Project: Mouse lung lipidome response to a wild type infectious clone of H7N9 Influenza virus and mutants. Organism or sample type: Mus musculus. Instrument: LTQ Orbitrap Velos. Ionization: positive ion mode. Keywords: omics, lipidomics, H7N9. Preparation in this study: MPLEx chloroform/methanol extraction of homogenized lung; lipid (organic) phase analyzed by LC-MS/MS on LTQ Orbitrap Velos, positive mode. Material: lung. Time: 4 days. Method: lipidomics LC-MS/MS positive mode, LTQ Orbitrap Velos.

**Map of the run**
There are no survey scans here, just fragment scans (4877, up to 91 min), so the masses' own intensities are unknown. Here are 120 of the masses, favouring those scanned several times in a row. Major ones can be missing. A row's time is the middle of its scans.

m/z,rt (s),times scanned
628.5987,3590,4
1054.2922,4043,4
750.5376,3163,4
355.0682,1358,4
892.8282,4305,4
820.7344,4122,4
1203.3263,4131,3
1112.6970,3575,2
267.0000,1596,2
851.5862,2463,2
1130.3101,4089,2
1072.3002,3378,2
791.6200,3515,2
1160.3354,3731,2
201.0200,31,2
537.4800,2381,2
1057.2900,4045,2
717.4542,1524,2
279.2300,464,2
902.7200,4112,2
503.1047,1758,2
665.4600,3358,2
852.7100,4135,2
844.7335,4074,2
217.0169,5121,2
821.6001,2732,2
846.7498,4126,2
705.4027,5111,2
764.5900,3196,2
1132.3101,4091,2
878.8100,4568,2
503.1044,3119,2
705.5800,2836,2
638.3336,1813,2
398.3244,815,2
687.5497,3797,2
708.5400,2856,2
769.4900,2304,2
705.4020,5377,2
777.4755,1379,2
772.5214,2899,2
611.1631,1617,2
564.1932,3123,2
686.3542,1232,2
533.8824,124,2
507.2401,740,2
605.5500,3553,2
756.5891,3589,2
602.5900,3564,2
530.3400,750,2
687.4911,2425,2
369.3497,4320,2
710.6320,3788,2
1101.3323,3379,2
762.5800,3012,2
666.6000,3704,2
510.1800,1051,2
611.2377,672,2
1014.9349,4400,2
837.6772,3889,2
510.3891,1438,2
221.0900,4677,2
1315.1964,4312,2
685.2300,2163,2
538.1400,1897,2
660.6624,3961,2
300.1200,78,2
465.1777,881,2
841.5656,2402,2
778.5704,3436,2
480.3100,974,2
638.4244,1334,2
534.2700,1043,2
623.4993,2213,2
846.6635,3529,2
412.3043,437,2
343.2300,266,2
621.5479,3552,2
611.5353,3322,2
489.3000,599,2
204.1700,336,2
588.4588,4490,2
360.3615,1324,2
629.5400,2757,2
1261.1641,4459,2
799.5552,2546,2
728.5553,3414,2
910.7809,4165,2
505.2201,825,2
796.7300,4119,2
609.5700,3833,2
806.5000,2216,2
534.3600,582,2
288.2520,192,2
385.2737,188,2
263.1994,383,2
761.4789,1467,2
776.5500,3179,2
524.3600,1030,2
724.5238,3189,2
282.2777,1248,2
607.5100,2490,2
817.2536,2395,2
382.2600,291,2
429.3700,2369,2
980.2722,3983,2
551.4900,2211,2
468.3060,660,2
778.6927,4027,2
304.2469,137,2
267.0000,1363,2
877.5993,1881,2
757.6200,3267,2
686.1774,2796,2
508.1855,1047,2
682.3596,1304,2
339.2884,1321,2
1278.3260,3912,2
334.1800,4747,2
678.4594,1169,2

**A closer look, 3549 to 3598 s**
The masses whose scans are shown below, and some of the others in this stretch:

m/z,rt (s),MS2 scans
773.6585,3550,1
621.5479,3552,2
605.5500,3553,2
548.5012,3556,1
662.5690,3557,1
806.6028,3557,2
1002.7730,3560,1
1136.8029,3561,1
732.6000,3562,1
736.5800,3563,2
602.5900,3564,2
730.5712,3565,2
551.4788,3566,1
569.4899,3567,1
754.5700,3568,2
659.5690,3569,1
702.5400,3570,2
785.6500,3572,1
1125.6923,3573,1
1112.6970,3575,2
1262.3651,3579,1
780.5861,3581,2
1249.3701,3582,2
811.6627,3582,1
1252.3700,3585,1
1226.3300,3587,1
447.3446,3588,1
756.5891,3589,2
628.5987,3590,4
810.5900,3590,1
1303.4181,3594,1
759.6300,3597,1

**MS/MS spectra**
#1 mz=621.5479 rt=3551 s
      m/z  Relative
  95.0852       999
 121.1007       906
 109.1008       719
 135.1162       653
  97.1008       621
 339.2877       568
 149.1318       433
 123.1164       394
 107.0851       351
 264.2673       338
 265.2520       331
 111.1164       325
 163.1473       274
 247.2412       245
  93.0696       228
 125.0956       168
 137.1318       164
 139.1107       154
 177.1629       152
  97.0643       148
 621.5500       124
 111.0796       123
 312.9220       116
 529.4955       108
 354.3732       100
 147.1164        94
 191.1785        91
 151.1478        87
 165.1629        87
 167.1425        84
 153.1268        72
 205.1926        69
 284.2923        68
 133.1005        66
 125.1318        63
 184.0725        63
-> Fragments with one fitting formula: 167.1425 C11H19O+, 165.1629 C12H21+, 163.1473 C12H19+, 153.1268 C10H17O+, 151.1478 C11H19+, 149.1318 C11H17+, 147.1164 C11H15+, 137.1318 C10H17+, 135.1162 C10H15+, 133.1005 C10H13+, 125.1318 C9H17+, 125.0956 C8H13O+, 123.1164 C9H15+, 121.1007 C9H13+, 111.1164 C8H15+, 109.1008 C8H13+, 107.0851 C8H11+, 97.1008 C7H13+, 97.0643 C6H9O+, 95.0852 C7H11+, 93.0696 C7H9+.

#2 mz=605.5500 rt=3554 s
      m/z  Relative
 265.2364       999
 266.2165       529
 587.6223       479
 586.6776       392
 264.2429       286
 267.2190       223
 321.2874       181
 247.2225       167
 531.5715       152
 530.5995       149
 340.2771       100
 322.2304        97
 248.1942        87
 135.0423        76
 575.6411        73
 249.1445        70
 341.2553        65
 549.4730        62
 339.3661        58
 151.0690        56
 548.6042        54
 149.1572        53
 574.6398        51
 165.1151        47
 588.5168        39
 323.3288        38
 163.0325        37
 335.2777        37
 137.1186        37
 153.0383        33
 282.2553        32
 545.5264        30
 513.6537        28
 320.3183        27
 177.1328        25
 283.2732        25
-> The ion is C39H73O4+. A better scan would help confirm this. Some main peaks are unassigned, so the spectrum may be mixed.

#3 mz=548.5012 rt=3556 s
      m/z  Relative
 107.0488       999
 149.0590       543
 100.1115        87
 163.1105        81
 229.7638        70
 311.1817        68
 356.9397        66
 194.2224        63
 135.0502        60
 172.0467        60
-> [M+NH4]+ of C35H62O3; probably Irganox 1076, CCCCCCCCCCCCCCCCCCOC(=O)CCc1cc(C(C)(C)C)c(O)c(C(C)(C)C)c1 or a near isomer. (p = 0.86). Likely class: Fatty Acyls.
Assigned peaks:
- 107.0488 C7H7O+
- 149.0590 C9H9O2+
- 163.1105 C11H15O+
Structure candidates for C35H62O3 [M+NH4]+, most likely first:
- Irganox 1076, CCCCCCCCCCCCCCCCCCOC(=O)CCc1cc(C(C)(C)C)c(O)c(C(C)(C)C)c1: 38%
- none of these: 62%

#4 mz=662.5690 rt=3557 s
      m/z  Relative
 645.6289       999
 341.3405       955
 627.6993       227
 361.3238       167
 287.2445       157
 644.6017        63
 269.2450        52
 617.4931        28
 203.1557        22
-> Tentative composition C41H76NO5+. A better scan would help confirm this. Some main peaks are unassigned, so the spectrum may be mixed.

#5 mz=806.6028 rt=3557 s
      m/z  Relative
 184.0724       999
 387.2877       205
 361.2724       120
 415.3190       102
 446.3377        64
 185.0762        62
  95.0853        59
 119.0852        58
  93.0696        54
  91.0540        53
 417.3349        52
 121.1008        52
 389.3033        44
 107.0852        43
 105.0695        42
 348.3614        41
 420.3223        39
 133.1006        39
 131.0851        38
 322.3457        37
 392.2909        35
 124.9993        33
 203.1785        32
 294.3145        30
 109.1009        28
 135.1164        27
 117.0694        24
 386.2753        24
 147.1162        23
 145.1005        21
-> Tentative composition C47H85NO7P+. (p = 0.69).
Assigned peaks:
- 91.0540 C7H7+
- 93.0696 C7H9+
- 95.0853 C7H11+
- 105.0695 C8H9+
- 107.0852 C8H11+
- 119.0852 C9H11+
- 121.1008 C9H13+
- 184.0724 C5H15NO4P+
- 348.3614 C24H46N+
- 361.2724 C23H37O3+
- 387.2877 C25H39O3+
- 389.3033 C25H41O3+
- 415.3190 C27H43O3+
- 417.3349 C27H45O3+
- 446.3377 C24H49NO4P+

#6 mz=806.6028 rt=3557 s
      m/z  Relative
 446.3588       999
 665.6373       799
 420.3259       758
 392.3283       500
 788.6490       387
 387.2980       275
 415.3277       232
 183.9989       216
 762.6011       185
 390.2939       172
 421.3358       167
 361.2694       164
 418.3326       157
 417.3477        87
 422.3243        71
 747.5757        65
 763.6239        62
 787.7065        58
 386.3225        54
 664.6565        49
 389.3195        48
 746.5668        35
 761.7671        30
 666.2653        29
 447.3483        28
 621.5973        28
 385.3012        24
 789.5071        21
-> Tentative composition C47H85NO7P+. A better scan would help confirm this.

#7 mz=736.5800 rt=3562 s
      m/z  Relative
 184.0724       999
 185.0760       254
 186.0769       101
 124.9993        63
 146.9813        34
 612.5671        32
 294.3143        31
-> Tentatively the lipid PC O-32:0;O (C40H82NO8P, [M+H]+). (p = 0.83).
Assigned peaks:
- 124.9993 C2H6O4P+
- 184.0724 C5H15NO4P+

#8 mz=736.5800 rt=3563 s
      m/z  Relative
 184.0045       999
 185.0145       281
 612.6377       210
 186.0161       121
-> Tentative composition C40H83NO8P+. A better scan would help confirm this.

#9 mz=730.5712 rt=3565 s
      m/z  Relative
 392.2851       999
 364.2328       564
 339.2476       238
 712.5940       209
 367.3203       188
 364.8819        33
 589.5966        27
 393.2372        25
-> Tentative composition C41H81NO7P+.

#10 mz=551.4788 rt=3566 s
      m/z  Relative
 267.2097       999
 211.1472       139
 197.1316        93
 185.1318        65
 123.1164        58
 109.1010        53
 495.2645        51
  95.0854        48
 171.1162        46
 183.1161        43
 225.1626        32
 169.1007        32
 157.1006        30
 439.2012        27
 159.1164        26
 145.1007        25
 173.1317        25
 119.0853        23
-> Tentative composition C38H63O2+. (p = 0.55).
Assigned peaks:
- 95.0854 C7H11+
- 109.1010 C8H13+
- 123.1164 C9H15+
- 171.1162 C13H15+
- 183.1161 C14H15+
- 185.1318 C14H17+
- 197.1316 C15H17+
- 211.1472 C16H19+
- 267.2097 C20H27+

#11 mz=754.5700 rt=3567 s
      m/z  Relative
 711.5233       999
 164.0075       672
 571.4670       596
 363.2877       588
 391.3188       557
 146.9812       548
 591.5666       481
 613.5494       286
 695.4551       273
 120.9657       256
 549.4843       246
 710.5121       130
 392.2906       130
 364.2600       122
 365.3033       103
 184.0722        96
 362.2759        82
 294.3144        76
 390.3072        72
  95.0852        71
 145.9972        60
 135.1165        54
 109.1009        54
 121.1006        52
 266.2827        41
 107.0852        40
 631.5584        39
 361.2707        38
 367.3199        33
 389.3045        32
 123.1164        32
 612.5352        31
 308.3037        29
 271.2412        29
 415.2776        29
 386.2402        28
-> Tentative composition C43H81NO7P+.

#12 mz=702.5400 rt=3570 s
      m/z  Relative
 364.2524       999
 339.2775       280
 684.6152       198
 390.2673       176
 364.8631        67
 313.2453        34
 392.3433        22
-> Tentative composition C39H77NO7P+. (p = 0.82) Likely class: Glycerophospholipids. A better scan would help confirm this.

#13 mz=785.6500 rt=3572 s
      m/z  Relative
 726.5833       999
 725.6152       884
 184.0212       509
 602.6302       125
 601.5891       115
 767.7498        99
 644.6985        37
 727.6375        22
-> Tentative composition C45H90N2O6P+. A better scan would help confirm this.

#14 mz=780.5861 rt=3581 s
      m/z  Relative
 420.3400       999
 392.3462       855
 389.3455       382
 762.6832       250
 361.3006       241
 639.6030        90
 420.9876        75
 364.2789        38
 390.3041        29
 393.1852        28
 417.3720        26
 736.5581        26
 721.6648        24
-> Tentative composition C45H83NO7P+. A better scan would help confirm this.

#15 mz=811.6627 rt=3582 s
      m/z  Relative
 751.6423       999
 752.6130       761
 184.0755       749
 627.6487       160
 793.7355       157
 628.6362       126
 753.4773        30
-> Likely the lipid SM 42:3;O2 (C47H91N2O6P, [M+H]+). (p = 0.81).
Assigned peaks:
- 184.0755 C12H10NO+
- 628.6362 C43H82NO+ loss of C4H10NO5P
- 751.6423 C45H88N2O4P+ loss of C2H4O2
- 752.6130 C44H85N2O5P+•

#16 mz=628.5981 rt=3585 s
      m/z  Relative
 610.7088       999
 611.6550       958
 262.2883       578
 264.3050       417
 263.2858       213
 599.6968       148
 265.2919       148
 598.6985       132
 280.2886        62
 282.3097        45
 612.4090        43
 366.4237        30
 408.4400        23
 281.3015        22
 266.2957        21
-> The ion is C42H78NO2+. A better scan would help confirm this. Some main peaks are unassigned, so the spectrum may be mixed.

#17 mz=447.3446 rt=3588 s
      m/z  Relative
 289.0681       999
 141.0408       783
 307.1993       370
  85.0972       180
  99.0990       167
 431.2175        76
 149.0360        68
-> Tentative composition C28H47O4+. A better scan would help confirm this. Some main peaks are unassigned, so the spectrum may be mixed.

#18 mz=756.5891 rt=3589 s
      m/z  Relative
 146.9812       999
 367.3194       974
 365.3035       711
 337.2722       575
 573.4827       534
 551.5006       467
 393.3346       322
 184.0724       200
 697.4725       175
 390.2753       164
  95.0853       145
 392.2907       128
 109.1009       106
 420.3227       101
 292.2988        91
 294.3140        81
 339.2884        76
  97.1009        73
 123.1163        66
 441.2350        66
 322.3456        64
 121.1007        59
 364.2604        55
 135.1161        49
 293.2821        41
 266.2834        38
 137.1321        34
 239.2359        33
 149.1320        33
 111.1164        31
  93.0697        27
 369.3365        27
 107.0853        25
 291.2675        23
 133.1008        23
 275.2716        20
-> Tentative composition C43H83NO7P+. (p = 0.69).
Assigned peaks:
- 95.0853 C7H11+
- 97.1009 C7H13+
- 109.1009 C8H13+
- 121.1007 C9H13+
- 123.1163 C9H15+
- 135.1161 C10H15+
- 184.0724 C5H15NO4P+
- 292.2988 C20H38N+
- 293.2821 C20H37O+
- 294.3140 C20H40N+
- 322.3456 C22H44N+
- 337.2722 C21H37O3+
- 339.2884 C21H39O3+
- 365.3035 C23H41O3+
- 367.3194 C23H43O3+
- 390.2753 C20H41NO4P+
- 392.2907 C20H43NO4P+
- 393.3346 C25H45O3+
- 420.3227 C22H47NO4P+
- 551.5006 C35H67O4+

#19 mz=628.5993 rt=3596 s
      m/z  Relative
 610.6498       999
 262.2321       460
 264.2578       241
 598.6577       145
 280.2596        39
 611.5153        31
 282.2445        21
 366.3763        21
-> The ion is C42H78NO2+. A better scan would help confirm this. Some main peaks are unassigned, so the spectrum may be mixed.

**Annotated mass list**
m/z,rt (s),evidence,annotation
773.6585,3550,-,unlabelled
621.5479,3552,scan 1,unlabelled
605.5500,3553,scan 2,probably C39H73O4+ (the spectrum may be mixed)
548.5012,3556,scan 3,"likely Irganox 1076 or an isomer, C35H62O3 [M+NH4]+, usually a lab contaminant"
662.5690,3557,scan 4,tentatively C41H76NO5+ (the spectrum may be mixed)
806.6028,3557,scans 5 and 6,tentatively C47H85NO7P+
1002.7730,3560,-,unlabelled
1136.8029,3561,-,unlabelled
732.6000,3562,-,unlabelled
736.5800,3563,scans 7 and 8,"tentatively PC O-32:0;O, C40H82NO8P [M+H]+"
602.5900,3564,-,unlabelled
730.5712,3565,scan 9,tentatively C41H81NO7P+
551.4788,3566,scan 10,tentatively C38H63O2+
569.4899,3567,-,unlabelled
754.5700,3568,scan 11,tentatively C43H81NO7P+
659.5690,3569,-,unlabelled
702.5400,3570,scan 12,tentatively C39H77NO7P+
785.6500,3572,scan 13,tentatively C45H90N2O6P+
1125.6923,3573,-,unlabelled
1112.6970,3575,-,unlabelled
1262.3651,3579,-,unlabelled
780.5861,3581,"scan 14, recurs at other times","tentatively C45H83NO7P+ (perhaps background, or a peak's tail)"
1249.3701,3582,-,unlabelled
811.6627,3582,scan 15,"likely SM 42:3;O2, C47H91N2O6P [M+H]+"
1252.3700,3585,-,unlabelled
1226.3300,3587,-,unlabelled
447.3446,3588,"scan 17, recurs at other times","tentatively C28H47O4+ (the spectrum may be mixed) (perhaps background, or a peak's tail)"
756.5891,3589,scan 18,tentatively C43H83NO7P+
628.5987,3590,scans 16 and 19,probably C42H78NO2+ (the spectrum may be mixed)
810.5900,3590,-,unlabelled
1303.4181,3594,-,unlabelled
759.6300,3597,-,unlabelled